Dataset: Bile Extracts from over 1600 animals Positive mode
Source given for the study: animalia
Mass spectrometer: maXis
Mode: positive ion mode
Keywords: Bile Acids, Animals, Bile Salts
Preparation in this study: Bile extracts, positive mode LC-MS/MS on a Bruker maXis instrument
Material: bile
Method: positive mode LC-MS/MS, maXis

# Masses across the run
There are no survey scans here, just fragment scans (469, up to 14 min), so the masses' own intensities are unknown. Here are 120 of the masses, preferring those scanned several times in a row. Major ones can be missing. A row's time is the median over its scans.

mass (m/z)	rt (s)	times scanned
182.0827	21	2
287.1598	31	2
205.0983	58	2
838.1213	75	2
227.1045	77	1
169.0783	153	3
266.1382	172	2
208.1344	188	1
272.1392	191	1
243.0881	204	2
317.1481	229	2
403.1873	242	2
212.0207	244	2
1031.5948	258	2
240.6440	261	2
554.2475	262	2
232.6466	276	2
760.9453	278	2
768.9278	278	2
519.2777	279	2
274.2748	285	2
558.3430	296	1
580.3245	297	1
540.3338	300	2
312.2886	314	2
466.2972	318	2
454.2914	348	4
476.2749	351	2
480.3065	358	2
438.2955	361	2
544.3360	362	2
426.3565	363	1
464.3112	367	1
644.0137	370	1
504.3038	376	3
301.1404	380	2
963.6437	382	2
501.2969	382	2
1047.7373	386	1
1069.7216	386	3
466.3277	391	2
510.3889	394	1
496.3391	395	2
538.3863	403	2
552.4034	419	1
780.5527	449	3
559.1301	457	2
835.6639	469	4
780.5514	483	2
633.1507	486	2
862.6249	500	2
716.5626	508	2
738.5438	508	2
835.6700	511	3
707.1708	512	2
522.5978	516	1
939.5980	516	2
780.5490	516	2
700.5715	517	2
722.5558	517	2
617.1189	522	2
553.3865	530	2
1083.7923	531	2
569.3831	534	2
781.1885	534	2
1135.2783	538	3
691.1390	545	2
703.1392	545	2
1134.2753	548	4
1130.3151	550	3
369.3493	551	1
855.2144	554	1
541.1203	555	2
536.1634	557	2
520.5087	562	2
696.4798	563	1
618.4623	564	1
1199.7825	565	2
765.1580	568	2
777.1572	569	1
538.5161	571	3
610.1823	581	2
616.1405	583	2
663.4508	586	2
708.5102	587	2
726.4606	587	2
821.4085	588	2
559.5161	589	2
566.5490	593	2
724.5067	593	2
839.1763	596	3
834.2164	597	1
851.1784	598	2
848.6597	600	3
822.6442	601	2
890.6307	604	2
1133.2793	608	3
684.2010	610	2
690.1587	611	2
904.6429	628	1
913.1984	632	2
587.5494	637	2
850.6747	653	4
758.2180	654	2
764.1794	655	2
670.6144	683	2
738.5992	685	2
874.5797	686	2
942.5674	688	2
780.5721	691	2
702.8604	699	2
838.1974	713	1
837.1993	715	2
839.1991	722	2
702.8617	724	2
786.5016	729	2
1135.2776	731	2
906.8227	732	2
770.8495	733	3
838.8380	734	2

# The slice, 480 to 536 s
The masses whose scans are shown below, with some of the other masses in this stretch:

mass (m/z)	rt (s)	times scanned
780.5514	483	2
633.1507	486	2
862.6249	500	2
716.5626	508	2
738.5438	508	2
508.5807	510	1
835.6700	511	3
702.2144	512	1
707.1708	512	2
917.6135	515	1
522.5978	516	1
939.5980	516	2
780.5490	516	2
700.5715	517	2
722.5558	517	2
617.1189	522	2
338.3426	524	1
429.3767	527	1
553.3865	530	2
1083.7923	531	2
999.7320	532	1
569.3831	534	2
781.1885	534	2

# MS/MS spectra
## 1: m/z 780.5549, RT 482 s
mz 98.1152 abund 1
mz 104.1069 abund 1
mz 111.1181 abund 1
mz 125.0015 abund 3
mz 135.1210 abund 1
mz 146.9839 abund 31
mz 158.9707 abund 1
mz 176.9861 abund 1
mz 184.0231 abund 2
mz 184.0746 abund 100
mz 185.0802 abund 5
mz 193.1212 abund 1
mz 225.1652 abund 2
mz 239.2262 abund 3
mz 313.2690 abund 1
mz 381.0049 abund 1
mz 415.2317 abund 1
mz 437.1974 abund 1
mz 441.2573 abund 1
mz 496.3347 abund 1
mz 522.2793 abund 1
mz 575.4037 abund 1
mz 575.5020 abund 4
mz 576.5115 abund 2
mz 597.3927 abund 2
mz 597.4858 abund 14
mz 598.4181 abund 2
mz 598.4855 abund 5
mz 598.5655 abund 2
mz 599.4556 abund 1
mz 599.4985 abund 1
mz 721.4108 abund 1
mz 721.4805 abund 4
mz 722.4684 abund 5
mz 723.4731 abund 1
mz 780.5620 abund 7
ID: Best ion formula, uncertain: C42H80NNaO8P+. Likely class: Glycerophospholipids.
Annotated peaks:
  721.4805 C39H71NaO8P+
  722.4684 C38H70NNaO8P+
  780.5620 C42H80NNaO8P+ precursor

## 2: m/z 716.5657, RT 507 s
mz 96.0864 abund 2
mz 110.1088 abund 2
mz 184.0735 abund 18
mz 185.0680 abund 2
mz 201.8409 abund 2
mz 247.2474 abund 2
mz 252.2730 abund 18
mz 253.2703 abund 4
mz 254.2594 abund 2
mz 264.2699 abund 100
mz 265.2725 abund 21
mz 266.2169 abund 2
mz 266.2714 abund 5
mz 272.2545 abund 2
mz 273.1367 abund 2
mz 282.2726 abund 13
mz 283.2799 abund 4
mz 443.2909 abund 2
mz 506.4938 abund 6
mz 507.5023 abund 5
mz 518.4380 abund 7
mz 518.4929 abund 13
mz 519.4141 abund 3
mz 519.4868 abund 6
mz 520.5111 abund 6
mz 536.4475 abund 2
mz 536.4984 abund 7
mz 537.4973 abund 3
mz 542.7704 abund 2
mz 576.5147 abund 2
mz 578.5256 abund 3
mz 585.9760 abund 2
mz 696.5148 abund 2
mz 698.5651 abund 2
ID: [M+H]+ of C40H77NO9. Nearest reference: HexCer 34:1;O3; the fit is partial.
Annotated peaks:
  264.2699 C18H34N+
  506.4938 C33H64NO2+
  520.5111 C34H66NO2+
  698.5651 C40H76NO8+

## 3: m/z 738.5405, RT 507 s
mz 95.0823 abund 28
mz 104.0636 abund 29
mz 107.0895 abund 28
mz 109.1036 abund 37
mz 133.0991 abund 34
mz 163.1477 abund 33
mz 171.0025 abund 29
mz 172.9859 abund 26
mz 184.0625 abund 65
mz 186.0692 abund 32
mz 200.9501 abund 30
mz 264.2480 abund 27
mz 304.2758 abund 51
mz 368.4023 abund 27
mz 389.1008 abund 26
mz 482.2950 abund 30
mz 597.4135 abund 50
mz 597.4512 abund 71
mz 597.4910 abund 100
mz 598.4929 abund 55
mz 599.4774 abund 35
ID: Comes out with scan 2, and the two masses fit one molecule, C40H77NO9, as [M+H]+ there and [M+Na]+ here. Going by this scan only: Ion C42H77NO7P+, likely [M+H]+ of C42H76NO7P; structure open. This scan alone may not settle the call.
Annotated peaks:
  163.1477 C12H19+
  172.9859 C2H6O7P+
  184.0625 C8H10NO4+
  598.4929 C35H69NO4P+
  599.4774 C35H68O5P+

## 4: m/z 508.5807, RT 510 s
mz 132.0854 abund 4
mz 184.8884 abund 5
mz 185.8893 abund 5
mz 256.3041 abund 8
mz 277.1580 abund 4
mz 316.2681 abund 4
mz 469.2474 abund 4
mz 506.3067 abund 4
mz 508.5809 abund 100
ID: Best ion formula, uncertain: C35H74N+. This scan alone may not settle the call.

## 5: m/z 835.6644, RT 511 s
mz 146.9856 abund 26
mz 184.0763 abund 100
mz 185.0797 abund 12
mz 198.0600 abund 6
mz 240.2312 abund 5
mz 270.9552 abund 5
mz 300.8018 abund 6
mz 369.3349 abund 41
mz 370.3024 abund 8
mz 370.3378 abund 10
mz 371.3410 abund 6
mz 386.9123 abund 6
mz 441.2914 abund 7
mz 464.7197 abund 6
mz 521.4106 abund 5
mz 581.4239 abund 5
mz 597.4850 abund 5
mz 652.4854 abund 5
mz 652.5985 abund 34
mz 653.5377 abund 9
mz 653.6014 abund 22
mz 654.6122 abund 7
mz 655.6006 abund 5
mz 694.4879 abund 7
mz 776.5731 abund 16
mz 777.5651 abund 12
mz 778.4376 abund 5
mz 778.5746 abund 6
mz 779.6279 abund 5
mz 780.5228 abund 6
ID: Best ion formula, uncertain: C49H92N2O6P+.
Annotated peaks:
  146.9856 C4H4O4P+
  184.0763 C12H10NO+
  240.2312 C15H30NO+
  369.3349 C23H45O3+
  653.5377 C38H74N2O4P+

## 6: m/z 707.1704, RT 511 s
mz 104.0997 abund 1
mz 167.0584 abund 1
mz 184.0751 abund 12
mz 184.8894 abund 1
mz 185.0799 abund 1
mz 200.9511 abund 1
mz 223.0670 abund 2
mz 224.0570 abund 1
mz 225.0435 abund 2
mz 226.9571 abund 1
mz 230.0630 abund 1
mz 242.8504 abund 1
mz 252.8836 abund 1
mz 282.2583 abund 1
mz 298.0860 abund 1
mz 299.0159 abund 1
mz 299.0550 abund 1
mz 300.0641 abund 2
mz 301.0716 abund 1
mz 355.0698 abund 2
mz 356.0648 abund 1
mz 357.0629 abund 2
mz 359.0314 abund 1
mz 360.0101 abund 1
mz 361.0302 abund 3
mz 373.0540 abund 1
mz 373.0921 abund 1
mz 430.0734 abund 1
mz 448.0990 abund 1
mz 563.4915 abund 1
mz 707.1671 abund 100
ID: Reads as siloxane background ion. This scan alone may not settle the call.

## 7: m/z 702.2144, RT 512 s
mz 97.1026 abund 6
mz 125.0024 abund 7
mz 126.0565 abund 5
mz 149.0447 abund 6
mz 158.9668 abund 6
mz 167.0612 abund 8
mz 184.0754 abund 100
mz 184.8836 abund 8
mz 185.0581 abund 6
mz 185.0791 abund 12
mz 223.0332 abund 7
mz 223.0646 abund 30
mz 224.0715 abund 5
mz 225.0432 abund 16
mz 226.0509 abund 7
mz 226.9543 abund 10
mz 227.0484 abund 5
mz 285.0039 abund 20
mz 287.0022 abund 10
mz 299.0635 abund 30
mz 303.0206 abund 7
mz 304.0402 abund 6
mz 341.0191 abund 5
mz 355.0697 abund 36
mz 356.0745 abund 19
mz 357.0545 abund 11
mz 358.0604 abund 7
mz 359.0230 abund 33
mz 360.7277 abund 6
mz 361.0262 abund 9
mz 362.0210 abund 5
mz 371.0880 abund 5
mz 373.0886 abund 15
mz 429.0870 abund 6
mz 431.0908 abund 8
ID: Reads as siloxane background ion.

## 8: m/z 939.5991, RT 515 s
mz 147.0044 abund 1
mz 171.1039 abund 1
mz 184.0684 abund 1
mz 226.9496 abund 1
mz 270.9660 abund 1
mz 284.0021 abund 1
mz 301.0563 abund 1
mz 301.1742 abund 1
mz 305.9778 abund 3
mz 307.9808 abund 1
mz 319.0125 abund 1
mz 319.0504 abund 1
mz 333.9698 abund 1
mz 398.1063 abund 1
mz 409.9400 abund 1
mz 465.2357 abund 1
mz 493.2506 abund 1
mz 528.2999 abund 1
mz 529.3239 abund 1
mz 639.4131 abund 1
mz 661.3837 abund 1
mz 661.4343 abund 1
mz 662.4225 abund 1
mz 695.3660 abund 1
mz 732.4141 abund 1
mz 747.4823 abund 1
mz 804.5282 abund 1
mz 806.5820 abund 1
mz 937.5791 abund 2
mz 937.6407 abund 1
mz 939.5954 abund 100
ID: A weak lead: PI 42:6, C51H87O13P, [M+H]+. This scan alone may not settle the call.
Annotated peaks:
  147.0044 CH8O6P+
  171.1039 C9H15O3+
  301.0563 C12H13O9+
  639.4131 C35H59O10+
  939.5954 C51H88O13P+ precursor

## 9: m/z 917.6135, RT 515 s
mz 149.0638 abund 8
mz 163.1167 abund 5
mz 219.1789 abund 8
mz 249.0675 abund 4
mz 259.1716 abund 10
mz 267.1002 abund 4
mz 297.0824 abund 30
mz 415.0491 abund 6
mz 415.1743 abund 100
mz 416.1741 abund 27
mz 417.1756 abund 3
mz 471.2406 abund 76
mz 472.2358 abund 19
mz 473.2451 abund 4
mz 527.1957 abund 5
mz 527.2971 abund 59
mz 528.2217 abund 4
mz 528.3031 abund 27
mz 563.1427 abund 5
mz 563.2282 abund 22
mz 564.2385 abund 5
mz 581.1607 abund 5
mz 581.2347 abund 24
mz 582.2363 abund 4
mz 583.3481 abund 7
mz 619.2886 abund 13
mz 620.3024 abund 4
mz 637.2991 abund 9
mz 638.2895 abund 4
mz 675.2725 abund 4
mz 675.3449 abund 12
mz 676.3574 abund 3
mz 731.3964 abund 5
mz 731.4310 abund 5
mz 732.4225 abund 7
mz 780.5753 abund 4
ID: [M+H]+ of C56H84O10; best candidate, uncertain: CC(C)(C)c1cc(CCC(=O)OCC(CO)(COC(=O)CCc2cc(C(C)(C)C)c(O)c(C(C)(C)C)c2)COC(=O)CCc2cc(C(C)(C)C)c(O)c(C(C)(C)C)c2)cc(C(C)(C)C)c1O. This scan alone may not settle the call.
Ranked candidates for C56H84O10 [M+H]+:
  CC(C)(C)c1cc(CCC(=O)OCC(CO)(COC(=O)CCc2cc(C(C)(C)C)c(O)c(C(C)(C)C)c2)COC(=O)CCc2cc(C(C)(C)C)c(O)c(C(C)(C)C)c2)cc(C(C)(C)C)c1O (0.68)
  none of these (0.32)
Annotated peaks:
  259.1716 C17H23O2+
  267.1002 C17H15O3+
  297.0824 C10H17O10+
  471.2406 C27H35O7+
  527.1957 C28H31O10+
  527.2971 C31H43O7+
  563.2282 C32H35O9+
  581.2347 C32H37O10+
  619.2886 C36H43O9+
  637.2991 C36H45O10+

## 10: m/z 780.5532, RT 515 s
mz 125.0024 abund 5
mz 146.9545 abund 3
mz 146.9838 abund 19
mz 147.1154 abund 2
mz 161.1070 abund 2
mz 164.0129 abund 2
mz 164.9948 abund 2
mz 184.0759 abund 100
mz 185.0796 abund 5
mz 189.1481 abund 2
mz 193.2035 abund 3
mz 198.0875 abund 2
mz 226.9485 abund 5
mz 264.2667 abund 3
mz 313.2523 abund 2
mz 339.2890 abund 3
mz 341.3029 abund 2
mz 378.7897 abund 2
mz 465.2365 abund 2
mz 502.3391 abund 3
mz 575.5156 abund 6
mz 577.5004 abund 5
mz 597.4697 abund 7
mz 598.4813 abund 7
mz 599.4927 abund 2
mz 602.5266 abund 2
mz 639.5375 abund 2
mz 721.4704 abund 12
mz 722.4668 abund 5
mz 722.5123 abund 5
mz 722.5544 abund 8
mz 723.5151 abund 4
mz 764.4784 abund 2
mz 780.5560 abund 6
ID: Probably PC 36:5, C44H78NO8P, as [M+H]+.
Annotated peaks:
  146.9838 C4H4O4P+
  722.5123 C41H73NO7P+
  780.5560 C44H79NO8P+ precursor

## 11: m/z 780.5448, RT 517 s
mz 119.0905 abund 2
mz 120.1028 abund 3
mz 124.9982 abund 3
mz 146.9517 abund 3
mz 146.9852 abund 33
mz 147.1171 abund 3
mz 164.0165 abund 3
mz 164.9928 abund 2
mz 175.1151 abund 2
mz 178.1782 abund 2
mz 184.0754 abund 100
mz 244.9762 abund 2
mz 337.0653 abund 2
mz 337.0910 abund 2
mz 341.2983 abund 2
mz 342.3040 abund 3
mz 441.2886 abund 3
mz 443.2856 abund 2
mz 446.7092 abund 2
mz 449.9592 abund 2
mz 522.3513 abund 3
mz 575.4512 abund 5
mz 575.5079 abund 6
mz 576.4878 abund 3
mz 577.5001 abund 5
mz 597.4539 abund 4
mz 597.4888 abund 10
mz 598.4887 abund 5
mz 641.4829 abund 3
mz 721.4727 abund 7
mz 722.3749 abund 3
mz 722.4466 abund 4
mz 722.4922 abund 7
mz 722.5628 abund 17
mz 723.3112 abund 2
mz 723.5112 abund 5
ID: Best ion formula, uncertain: C42H80NNaO8P+.
Annotated peaks:
  146.9852 C4H4O4P+
  721.4727 C39H71NaO8P+

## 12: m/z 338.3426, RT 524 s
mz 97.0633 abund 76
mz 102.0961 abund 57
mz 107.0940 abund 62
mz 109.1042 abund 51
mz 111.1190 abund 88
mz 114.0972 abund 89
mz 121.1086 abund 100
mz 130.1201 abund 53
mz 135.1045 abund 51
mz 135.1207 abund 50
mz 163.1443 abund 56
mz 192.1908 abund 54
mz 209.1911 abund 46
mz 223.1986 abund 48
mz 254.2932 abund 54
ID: Best ion formula, uncertain: C22H44NO+. This scan alone may not settle the call. Much of the strong signal is not assigned to this ion.

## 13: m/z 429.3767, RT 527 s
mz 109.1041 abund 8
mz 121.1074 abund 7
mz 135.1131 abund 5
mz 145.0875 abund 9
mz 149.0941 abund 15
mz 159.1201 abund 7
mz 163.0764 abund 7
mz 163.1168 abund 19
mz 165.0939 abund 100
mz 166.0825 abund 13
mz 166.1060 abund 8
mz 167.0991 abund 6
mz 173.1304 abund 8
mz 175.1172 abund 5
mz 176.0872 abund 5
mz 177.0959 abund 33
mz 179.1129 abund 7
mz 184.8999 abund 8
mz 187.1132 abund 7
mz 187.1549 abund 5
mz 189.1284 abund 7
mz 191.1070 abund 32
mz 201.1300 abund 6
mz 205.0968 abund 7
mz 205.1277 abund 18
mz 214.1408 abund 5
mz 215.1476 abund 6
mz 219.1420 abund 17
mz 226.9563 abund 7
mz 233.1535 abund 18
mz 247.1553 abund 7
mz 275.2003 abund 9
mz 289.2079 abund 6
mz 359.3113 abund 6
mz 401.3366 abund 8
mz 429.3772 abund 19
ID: Best ion formula, uncertain: C29H49O2+. This scan alone may not settle the call. Much of the strong signal is not assigned to this ion.

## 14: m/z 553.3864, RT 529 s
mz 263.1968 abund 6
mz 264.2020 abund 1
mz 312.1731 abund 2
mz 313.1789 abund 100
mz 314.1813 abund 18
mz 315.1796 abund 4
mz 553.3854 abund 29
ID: Ion C30H58NaO5S+, likely [M+Na]+ of C30H58O5S; structure open.
Ranked candidates for C30H58O5S [M+Na]+:
  Didodecyl 3,3'-sulphinylbispropionate, CCCCCCCCCCCCOC(=O)CC[S+]([O-])CCC(=O)OCCCCCCCCCCCC (0.37)
  none of these (0.63)
Annotated peaks:
  263.1968 C15H28NaO2+
  313.1789 C15H30NaO3S+
  553.3854 C30H58NaO5S+ precursor

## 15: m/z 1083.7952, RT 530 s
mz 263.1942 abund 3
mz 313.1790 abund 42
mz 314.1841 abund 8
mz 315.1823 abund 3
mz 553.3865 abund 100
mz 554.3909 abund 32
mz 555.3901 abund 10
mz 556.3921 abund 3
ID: Elutes with scan 14, and the two masses fit one molecule, C30H58O5S, as [M+Na]+ there and [2M+Na]+ here. That would make the ion C60H116NaO10S2+.

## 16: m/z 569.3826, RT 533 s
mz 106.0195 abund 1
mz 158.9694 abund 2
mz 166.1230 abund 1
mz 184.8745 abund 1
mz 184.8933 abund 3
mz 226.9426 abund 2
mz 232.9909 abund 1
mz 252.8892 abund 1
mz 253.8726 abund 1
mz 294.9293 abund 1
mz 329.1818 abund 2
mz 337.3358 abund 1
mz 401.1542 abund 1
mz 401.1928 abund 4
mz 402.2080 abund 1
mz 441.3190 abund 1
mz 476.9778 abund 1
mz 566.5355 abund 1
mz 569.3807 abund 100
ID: The ion is C33H54NaO6+. Another ion of the same compound would help confirm this.

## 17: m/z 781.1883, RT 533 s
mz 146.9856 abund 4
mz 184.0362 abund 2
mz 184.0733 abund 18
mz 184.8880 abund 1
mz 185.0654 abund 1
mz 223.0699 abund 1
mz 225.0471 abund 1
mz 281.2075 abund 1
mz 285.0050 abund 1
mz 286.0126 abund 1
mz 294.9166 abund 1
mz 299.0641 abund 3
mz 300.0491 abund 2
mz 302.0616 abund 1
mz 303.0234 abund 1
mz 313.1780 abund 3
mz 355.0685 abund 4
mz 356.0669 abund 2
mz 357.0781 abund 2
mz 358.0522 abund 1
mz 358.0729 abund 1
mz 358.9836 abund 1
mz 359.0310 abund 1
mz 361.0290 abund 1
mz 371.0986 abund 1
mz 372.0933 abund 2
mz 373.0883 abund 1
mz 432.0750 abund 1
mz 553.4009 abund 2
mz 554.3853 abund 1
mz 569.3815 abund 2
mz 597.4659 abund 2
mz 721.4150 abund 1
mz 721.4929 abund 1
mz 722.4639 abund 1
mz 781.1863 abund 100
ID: Reads as siloxane background ion. This scan alone may not settle the call.

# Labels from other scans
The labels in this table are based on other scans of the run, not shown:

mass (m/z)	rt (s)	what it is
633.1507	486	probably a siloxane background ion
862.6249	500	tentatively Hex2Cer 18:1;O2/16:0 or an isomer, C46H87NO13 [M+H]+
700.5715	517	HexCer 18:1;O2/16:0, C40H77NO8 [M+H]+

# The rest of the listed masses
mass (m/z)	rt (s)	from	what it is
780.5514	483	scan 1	tentatively C42H80NNaO8P+
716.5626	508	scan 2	tentatively HexCer 34:1;O3 or an isomer, C40H77NO9 [M+H]+
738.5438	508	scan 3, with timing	probably C42H76NO7P [M+H]+, though it may just be [M+Na]+ of the molecule that gives 716.5626 (tentatively HexCer 34:1;O3 or an isomer)
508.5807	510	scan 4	tentatively C35H74N+
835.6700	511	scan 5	tentatively C49H92N2O6P+
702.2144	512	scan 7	probably a siloxane background ion
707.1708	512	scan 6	probably a siloxane background ion
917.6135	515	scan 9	tentatively CC(C)(C)c1cc(CCC(=O)OCC(CO)(COC(=O)CCc2cc(C(C)(C)C)c(O)c(C(C)(C)C)c2)COC(=O)CCc2cc(C(C)(C)C)c(O)c(C(C)(C)C)c2)cc(C(C)(C)C)c1O, C56H84O10 [M+H]+, usually a lab contaminant
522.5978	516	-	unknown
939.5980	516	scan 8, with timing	tentatively PI 42:6, C51H87O13P [M+H]+, though it may just be [M+Na]+ of the molecule that gives 917.6135 (C56H84O10), usually a lab contaminant
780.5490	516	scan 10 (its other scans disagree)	likely PC 36:5, C44H78NO8P [M+H]+
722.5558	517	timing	probably [M+Na]+ of the molecule that gives 700.5715 (HexCer 18:1;O2/16:0)
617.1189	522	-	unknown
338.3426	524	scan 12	tentatively C22H44NO+ (the spectrum may be mixed)
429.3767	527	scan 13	tentatively C29H49O2+ (the spectrum may be mixed)
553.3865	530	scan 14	probably C30H58O5S [M+Na]+
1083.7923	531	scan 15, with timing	probably [2M+Na]+ of the molecule that gives 553.3865 (C30H58O5S)
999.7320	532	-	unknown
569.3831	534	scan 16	probably C33H54NaO6+
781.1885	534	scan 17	probably a siloxane background ion

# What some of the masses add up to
- At 517 s, 2 masses probably come from one molecule, HexCer 18:1;O2/16:0 (C40H77NO8): 700.5715 [M+H]+ and 722.5558 [M+Na]+.
- At 530 s, 2 masses probably come from one molecule, C30H58O5S: 553.3865 [M+Na]+ and 1083.7923 [2M+Na]+.